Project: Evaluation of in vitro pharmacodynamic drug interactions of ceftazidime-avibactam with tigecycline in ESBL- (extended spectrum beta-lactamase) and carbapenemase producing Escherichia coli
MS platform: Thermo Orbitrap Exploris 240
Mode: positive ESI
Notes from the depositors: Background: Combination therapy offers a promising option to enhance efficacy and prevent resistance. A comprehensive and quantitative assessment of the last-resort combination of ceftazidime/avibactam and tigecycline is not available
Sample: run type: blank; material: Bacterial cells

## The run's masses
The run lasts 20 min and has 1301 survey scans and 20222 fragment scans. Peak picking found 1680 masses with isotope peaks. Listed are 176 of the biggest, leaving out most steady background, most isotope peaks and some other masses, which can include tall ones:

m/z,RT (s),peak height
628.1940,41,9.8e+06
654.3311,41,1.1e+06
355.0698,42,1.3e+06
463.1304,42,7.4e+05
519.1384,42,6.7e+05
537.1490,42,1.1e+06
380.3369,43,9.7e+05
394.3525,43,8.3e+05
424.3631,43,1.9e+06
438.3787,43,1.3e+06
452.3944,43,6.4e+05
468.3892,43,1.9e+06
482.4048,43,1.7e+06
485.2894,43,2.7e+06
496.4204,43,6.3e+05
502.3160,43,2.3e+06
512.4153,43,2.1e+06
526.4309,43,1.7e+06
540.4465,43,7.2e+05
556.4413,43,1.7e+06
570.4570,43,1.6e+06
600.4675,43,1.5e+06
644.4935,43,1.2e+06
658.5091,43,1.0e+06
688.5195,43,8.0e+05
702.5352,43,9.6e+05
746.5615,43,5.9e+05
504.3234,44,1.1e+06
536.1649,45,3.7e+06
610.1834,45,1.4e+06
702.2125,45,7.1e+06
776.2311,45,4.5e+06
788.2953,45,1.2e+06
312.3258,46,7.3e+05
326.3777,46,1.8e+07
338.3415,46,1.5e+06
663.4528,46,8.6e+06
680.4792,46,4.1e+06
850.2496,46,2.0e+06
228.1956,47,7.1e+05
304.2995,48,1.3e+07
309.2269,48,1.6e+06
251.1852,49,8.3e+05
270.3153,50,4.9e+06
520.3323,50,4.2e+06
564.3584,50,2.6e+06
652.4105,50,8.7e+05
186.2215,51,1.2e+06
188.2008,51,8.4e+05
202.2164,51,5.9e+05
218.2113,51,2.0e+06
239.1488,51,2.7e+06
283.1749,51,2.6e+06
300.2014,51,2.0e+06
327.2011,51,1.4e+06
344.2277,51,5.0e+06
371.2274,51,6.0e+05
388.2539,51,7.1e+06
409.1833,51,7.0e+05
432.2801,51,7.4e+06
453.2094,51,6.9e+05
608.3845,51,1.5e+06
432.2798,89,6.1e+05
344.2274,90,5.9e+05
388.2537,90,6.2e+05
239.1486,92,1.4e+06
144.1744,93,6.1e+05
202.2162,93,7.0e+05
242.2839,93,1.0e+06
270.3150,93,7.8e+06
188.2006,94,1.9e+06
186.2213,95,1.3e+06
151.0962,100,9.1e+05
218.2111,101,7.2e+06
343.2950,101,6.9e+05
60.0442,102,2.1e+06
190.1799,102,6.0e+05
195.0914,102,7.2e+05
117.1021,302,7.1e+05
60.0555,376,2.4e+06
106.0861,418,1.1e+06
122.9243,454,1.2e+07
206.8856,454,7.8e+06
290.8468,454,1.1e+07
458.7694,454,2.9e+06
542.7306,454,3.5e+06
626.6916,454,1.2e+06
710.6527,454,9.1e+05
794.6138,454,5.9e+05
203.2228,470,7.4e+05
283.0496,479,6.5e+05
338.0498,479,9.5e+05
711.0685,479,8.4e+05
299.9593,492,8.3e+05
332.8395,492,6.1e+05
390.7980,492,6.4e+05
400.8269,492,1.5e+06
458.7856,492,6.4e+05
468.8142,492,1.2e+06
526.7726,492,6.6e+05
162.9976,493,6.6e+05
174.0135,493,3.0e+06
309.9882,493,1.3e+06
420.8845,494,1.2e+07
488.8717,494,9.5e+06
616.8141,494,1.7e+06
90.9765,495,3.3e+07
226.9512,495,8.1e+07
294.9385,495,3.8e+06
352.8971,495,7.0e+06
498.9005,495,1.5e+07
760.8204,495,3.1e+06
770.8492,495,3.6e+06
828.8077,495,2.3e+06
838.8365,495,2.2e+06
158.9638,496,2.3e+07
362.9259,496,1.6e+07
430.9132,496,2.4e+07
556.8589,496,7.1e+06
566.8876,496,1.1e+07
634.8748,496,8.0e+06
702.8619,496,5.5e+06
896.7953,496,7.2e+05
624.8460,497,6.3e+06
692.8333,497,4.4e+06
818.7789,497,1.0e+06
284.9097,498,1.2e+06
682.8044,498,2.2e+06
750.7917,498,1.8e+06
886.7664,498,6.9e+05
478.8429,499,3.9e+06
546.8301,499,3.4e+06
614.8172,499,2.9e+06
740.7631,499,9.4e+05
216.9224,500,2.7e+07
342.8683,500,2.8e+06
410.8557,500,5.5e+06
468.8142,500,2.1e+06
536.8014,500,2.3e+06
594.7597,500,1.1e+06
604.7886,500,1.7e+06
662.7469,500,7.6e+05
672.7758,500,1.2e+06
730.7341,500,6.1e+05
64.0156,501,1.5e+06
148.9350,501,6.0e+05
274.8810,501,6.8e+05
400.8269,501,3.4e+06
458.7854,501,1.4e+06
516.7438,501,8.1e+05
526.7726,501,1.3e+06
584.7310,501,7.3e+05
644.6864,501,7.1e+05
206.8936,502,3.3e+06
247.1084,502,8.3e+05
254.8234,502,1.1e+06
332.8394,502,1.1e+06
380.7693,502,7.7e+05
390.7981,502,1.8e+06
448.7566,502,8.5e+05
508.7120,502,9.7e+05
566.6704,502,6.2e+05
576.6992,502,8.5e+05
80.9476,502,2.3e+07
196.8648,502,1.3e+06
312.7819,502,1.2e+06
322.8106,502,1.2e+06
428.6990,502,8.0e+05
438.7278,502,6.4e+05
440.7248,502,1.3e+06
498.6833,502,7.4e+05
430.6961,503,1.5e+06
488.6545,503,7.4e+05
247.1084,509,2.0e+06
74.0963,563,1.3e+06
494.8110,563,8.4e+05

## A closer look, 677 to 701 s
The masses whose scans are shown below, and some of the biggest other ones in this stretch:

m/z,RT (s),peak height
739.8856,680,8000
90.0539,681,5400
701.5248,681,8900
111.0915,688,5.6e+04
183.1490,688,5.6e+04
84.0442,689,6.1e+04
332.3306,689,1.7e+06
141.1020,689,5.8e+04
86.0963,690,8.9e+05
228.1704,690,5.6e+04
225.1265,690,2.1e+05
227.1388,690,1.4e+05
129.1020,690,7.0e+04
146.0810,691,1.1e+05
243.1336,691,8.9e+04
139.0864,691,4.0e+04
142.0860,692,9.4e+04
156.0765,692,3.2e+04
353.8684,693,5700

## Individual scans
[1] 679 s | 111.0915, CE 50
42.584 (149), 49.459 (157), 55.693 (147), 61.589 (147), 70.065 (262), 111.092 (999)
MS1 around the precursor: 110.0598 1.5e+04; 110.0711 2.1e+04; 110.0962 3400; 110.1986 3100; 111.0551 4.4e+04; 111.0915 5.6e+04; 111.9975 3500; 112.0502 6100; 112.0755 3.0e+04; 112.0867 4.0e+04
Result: Composition C6H11N2+; not identified further. A better scan would help confirm this.

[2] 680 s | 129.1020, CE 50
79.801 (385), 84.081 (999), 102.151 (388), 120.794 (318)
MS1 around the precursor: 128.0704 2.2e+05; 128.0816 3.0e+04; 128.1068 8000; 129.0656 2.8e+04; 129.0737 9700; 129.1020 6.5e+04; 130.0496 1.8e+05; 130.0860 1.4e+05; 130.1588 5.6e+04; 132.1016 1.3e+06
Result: Losses from the precursor: CH3NO to 84.081. Composition C6H13N2O+; not identified further. A better scan would help confirm this. Much of the strong signal is not assigned to this ion.

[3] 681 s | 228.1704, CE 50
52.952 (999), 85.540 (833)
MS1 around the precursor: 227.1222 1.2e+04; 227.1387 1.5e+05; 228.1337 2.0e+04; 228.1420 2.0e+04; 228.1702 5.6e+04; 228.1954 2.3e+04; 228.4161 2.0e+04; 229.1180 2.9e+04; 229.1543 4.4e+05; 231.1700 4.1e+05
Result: Composition C11H22N3O2+; not identified further. A better scan would help confirm this. The spectrum may be mixed.

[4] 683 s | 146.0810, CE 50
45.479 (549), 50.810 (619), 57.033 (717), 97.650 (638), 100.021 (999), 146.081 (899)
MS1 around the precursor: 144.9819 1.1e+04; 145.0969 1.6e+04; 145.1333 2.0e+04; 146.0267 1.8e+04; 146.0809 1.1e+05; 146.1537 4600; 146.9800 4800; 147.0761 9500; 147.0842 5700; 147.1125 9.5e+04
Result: Ion formula probably C6H12NO3+. Much of the strong signal is not assigned to this ion.

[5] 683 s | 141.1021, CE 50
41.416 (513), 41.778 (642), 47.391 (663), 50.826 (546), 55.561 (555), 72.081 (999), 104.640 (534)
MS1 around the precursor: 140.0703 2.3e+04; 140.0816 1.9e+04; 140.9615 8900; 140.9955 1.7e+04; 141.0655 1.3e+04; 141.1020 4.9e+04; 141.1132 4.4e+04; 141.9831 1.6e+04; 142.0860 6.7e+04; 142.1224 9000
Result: Composition C7H13N2O+; not identified further. A better scan would help confirm this. Much of the strong signal is not assigned to this ion. The spectrum may be mixed.

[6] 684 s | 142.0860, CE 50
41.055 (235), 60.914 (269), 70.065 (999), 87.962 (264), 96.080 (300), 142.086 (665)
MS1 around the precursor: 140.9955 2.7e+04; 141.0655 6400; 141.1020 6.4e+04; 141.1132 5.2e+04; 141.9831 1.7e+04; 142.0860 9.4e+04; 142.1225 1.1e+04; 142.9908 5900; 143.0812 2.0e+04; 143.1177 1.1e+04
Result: Fragments: 96.080 C6H10N+, 70.065 C4H8N+. Composition C7H12NO2+; not identified further.
Ranked candidates for C7H11NO2 [M+H]+:
ethenyl (2S)-pyrrolidine-2-carboxylate, C=COC(=O)C1CCCN1 0.05
1-ethenylpyrrolidine-2-carboxylic acid, C=CN1CCCC1C(=O)O 0.05
CC1OC(=O)C2CCCN12 0.04
Arecaidine, CN1CCC=C(C(=O)O)C1 0.03
other 0.83

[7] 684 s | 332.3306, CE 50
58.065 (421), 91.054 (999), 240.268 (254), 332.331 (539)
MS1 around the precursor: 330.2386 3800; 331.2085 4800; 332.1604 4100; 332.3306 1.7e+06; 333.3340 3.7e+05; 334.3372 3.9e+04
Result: Peaks explained: 240.268 C16H34N+, 91.054 C7H7+, 58.065 C3H8N+. [M]+ of C23H42N: Benzyl-dimethyl-tetradecylammonium, CCCCCCCCCCCCCC[N+](C)(C)Cc1ccccc1, or an isomer much like it.

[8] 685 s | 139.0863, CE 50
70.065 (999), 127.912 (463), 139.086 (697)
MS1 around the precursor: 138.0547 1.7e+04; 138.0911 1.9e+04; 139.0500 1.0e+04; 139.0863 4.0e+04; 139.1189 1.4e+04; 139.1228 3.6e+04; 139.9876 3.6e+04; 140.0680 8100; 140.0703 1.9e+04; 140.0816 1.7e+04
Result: Composition C7H11N2O+; not identified further. Another ion of the same compound would help confirm this.

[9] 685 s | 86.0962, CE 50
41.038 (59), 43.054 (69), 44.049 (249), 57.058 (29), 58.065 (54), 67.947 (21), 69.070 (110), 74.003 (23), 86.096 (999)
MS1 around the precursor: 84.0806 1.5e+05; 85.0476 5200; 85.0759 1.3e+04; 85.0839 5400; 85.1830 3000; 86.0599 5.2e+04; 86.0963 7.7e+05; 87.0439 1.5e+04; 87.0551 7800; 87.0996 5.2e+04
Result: Composition C5H12N+; not identified further. May be an in-source fragment.

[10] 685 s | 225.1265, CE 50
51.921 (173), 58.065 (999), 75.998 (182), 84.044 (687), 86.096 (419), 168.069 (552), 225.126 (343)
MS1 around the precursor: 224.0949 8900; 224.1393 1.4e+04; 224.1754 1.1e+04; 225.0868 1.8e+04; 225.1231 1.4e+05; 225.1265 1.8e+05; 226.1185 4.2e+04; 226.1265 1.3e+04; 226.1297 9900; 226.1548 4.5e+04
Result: Fragment formulas: 84.044 C4H6NO+, 58.065 C3H8N+. Composition C8H21N2O3S+; not identified further.

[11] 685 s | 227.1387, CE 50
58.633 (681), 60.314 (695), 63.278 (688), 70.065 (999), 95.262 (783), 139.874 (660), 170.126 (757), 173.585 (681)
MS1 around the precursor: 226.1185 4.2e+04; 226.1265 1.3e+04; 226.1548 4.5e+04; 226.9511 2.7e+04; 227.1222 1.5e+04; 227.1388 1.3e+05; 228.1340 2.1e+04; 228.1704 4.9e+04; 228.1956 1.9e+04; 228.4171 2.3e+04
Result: Composition C11H19N2O3+; not identified further. A better scan would help confirm this. Much of the strong signal is not assigned to this ion.

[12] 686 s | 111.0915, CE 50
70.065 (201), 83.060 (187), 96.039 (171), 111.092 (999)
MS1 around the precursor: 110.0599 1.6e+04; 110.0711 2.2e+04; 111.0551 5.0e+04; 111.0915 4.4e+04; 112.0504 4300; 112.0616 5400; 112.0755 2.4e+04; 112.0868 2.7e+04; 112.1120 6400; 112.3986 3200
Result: Composition C6H11N2+; not identified further.

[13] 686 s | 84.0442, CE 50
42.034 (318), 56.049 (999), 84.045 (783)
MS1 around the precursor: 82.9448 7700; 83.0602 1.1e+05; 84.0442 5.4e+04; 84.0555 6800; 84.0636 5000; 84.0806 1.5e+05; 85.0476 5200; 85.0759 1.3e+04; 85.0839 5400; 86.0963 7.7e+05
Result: Composition C4H6NO+; not identified further.

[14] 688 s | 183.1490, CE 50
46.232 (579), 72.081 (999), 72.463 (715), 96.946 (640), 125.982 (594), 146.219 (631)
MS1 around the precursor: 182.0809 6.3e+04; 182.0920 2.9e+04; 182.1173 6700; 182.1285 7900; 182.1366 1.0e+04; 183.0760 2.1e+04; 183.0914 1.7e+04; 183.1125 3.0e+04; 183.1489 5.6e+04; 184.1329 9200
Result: Ion formula probably C10H19N2O+. Much of the strong signal is not assigned to this ion. The spectrum may be mixed.

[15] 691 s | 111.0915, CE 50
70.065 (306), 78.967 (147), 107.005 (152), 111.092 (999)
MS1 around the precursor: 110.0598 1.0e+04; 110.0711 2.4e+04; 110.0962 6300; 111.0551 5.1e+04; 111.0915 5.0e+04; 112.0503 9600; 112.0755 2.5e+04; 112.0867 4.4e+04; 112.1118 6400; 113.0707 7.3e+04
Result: Composition C6H11N2+; not identified further.

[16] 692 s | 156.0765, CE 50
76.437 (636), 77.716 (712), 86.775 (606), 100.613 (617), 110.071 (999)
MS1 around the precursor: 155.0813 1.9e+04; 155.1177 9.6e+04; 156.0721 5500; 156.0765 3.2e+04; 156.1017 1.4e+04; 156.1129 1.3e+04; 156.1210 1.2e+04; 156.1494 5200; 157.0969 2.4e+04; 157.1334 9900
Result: Losses from the precursor: CH2O2 to 110.071. Composition C6H10N3O2+; not identified further. A better scan would help confirm this. Much of the strong signal is not assigned to this ion. The spectrum may be mixed.

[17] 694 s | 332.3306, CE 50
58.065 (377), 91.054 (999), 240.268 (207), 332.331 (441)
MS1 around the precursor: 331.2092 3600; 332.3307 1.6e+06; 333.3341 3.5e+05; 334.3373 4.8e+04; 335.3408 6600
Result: Assigned product ions: 91.054 C7H7+, 58.065 C3H8N+. Composition C23H42N+; not identified further.

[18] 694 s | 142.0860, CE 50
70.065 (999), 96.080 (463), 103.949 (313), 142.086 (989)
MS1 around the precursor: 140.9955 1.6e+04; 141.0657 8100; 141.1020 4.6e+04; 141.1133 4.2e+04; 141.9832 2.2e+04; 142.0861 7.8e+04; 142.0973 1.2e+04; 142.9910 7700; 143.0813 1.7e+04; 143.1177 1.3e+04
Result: Assigned ions: 96.080 C6H10N+, 70.065 C4H8N+. Composition C7H12NO2+; not identified further.

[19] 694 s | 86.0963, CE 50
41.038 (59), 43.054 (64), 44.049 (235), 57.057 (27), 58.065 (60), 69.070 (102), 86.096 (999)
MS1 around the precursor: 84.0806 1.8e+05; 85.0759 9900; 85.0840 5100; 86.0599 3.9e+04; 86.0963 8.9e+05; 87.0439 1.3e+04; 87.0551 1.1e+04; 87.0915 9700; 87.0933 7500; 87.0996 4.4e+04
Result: Fragments: 69.070 C5H9+, 44.049 C2H6N+. Composition C5H12N+; not identified further. May be an in-source fragment.

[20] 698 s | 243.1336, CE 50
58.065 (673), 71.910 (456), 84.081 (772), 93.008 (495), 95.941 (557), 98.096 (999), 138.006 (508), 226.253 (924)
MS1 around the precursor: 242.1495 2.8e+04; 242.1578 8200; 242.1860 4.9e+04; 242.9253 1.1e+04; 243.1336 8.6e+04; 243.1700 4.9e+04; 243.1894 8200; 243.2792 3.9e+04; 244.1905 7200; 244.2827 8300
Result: Fragment formulas: 98.096 C6H12N+, 93.008 C4HN2O+, 84.081 C5H10N+, 58.065 C3H8N+. Ion formula probably C11H19N2O4+. The spectrum may be mixed.

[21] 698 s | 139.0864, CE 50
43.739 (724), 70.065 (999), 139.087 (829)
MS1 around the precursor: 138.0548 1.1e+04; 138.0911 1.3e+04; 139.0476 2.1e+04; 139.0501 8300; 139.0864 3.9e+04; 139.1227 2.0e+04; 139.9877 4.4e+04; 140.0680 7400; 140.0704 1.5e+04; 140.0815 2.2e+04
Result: Composition C7H11N2O+; not identified further. Another ion of the same compound would help confirm this. The spectrum may be mixed.

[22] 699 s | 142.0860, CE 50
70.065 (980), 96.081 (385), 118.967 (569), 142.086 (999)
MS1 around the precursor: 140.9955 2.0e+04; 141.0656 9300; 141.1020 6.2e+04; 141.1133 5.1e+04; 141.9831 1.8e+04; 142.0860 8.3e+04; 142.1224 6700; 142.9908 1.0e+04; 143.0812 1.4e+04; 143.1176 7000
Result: Composition C7H12NO2+; not identified further.

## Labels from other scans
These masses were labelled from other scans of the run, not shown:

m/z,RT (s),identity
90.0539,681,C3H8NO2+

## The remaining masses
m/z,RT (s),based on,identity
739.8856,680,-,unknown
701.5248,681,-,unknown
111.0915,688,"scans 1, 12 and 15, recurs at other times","probably C6H11N2+ (perhaps background, or a peak's tail)"
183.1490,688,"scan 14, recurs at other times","tentatively C10H19N2O+ (the spectrum may be mixed) (perhaps background, or a peak's tail)"
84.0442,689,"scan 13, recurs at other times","C4H6NO+ (perhaps background, or a peak's tail)"
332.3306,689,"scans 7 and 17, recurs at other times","Benzyl-dimethyl-tetradecylammonium or an isomer, C23H42N [M]+, usually a lab contaminant (perhaps background, or a peak's tail)"
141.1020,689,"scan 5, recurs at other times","probably C7H13N2O+ (the spectrum may be mixed) (perhaps background, or a peak's tail)"
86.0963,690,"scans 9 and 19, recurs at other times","C5H12N+ (perhaps background, or a peak's tail)"
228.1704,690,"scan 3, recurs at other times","probably C11H22N3O2+ (the spectrum may be mixed) (perhaps background, or a peak's tail)"
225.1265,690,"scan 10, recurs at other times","C8H21N2O3S+ (perhaps background, or a peak's tail)"
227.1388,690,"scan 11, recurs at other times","probably C11H19N2O3+ (the spectrum may be mixed) (perhaps background, or a peak's tail)"
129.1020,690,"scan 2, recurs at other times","probably C6H13N2O+ (the spectrum may be mixed) (perhaps background, or a peak's tail)"
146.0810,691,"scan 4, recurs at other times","tentatively C6H12NO3+ (the spectrum may be mixed) (perhaps background, or a peak's tail)"
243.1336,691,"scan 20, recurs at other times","tentatively C11H19N2O4+ (the spectrum may be mixed) (perhaps background, or a peak's tail)"
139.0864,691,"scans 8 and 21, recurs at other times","probably C7H11N2O+ (perhaps background, or a peak's tail)"
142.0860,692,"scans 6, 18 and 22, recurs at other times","C7H12NO2+ (perhaps background, or a peak's tail)"
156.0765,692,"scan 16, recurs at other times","probably C6H10N3O2+ (the spectrum may be mixed) (perhaps background, or a peak's tail)"
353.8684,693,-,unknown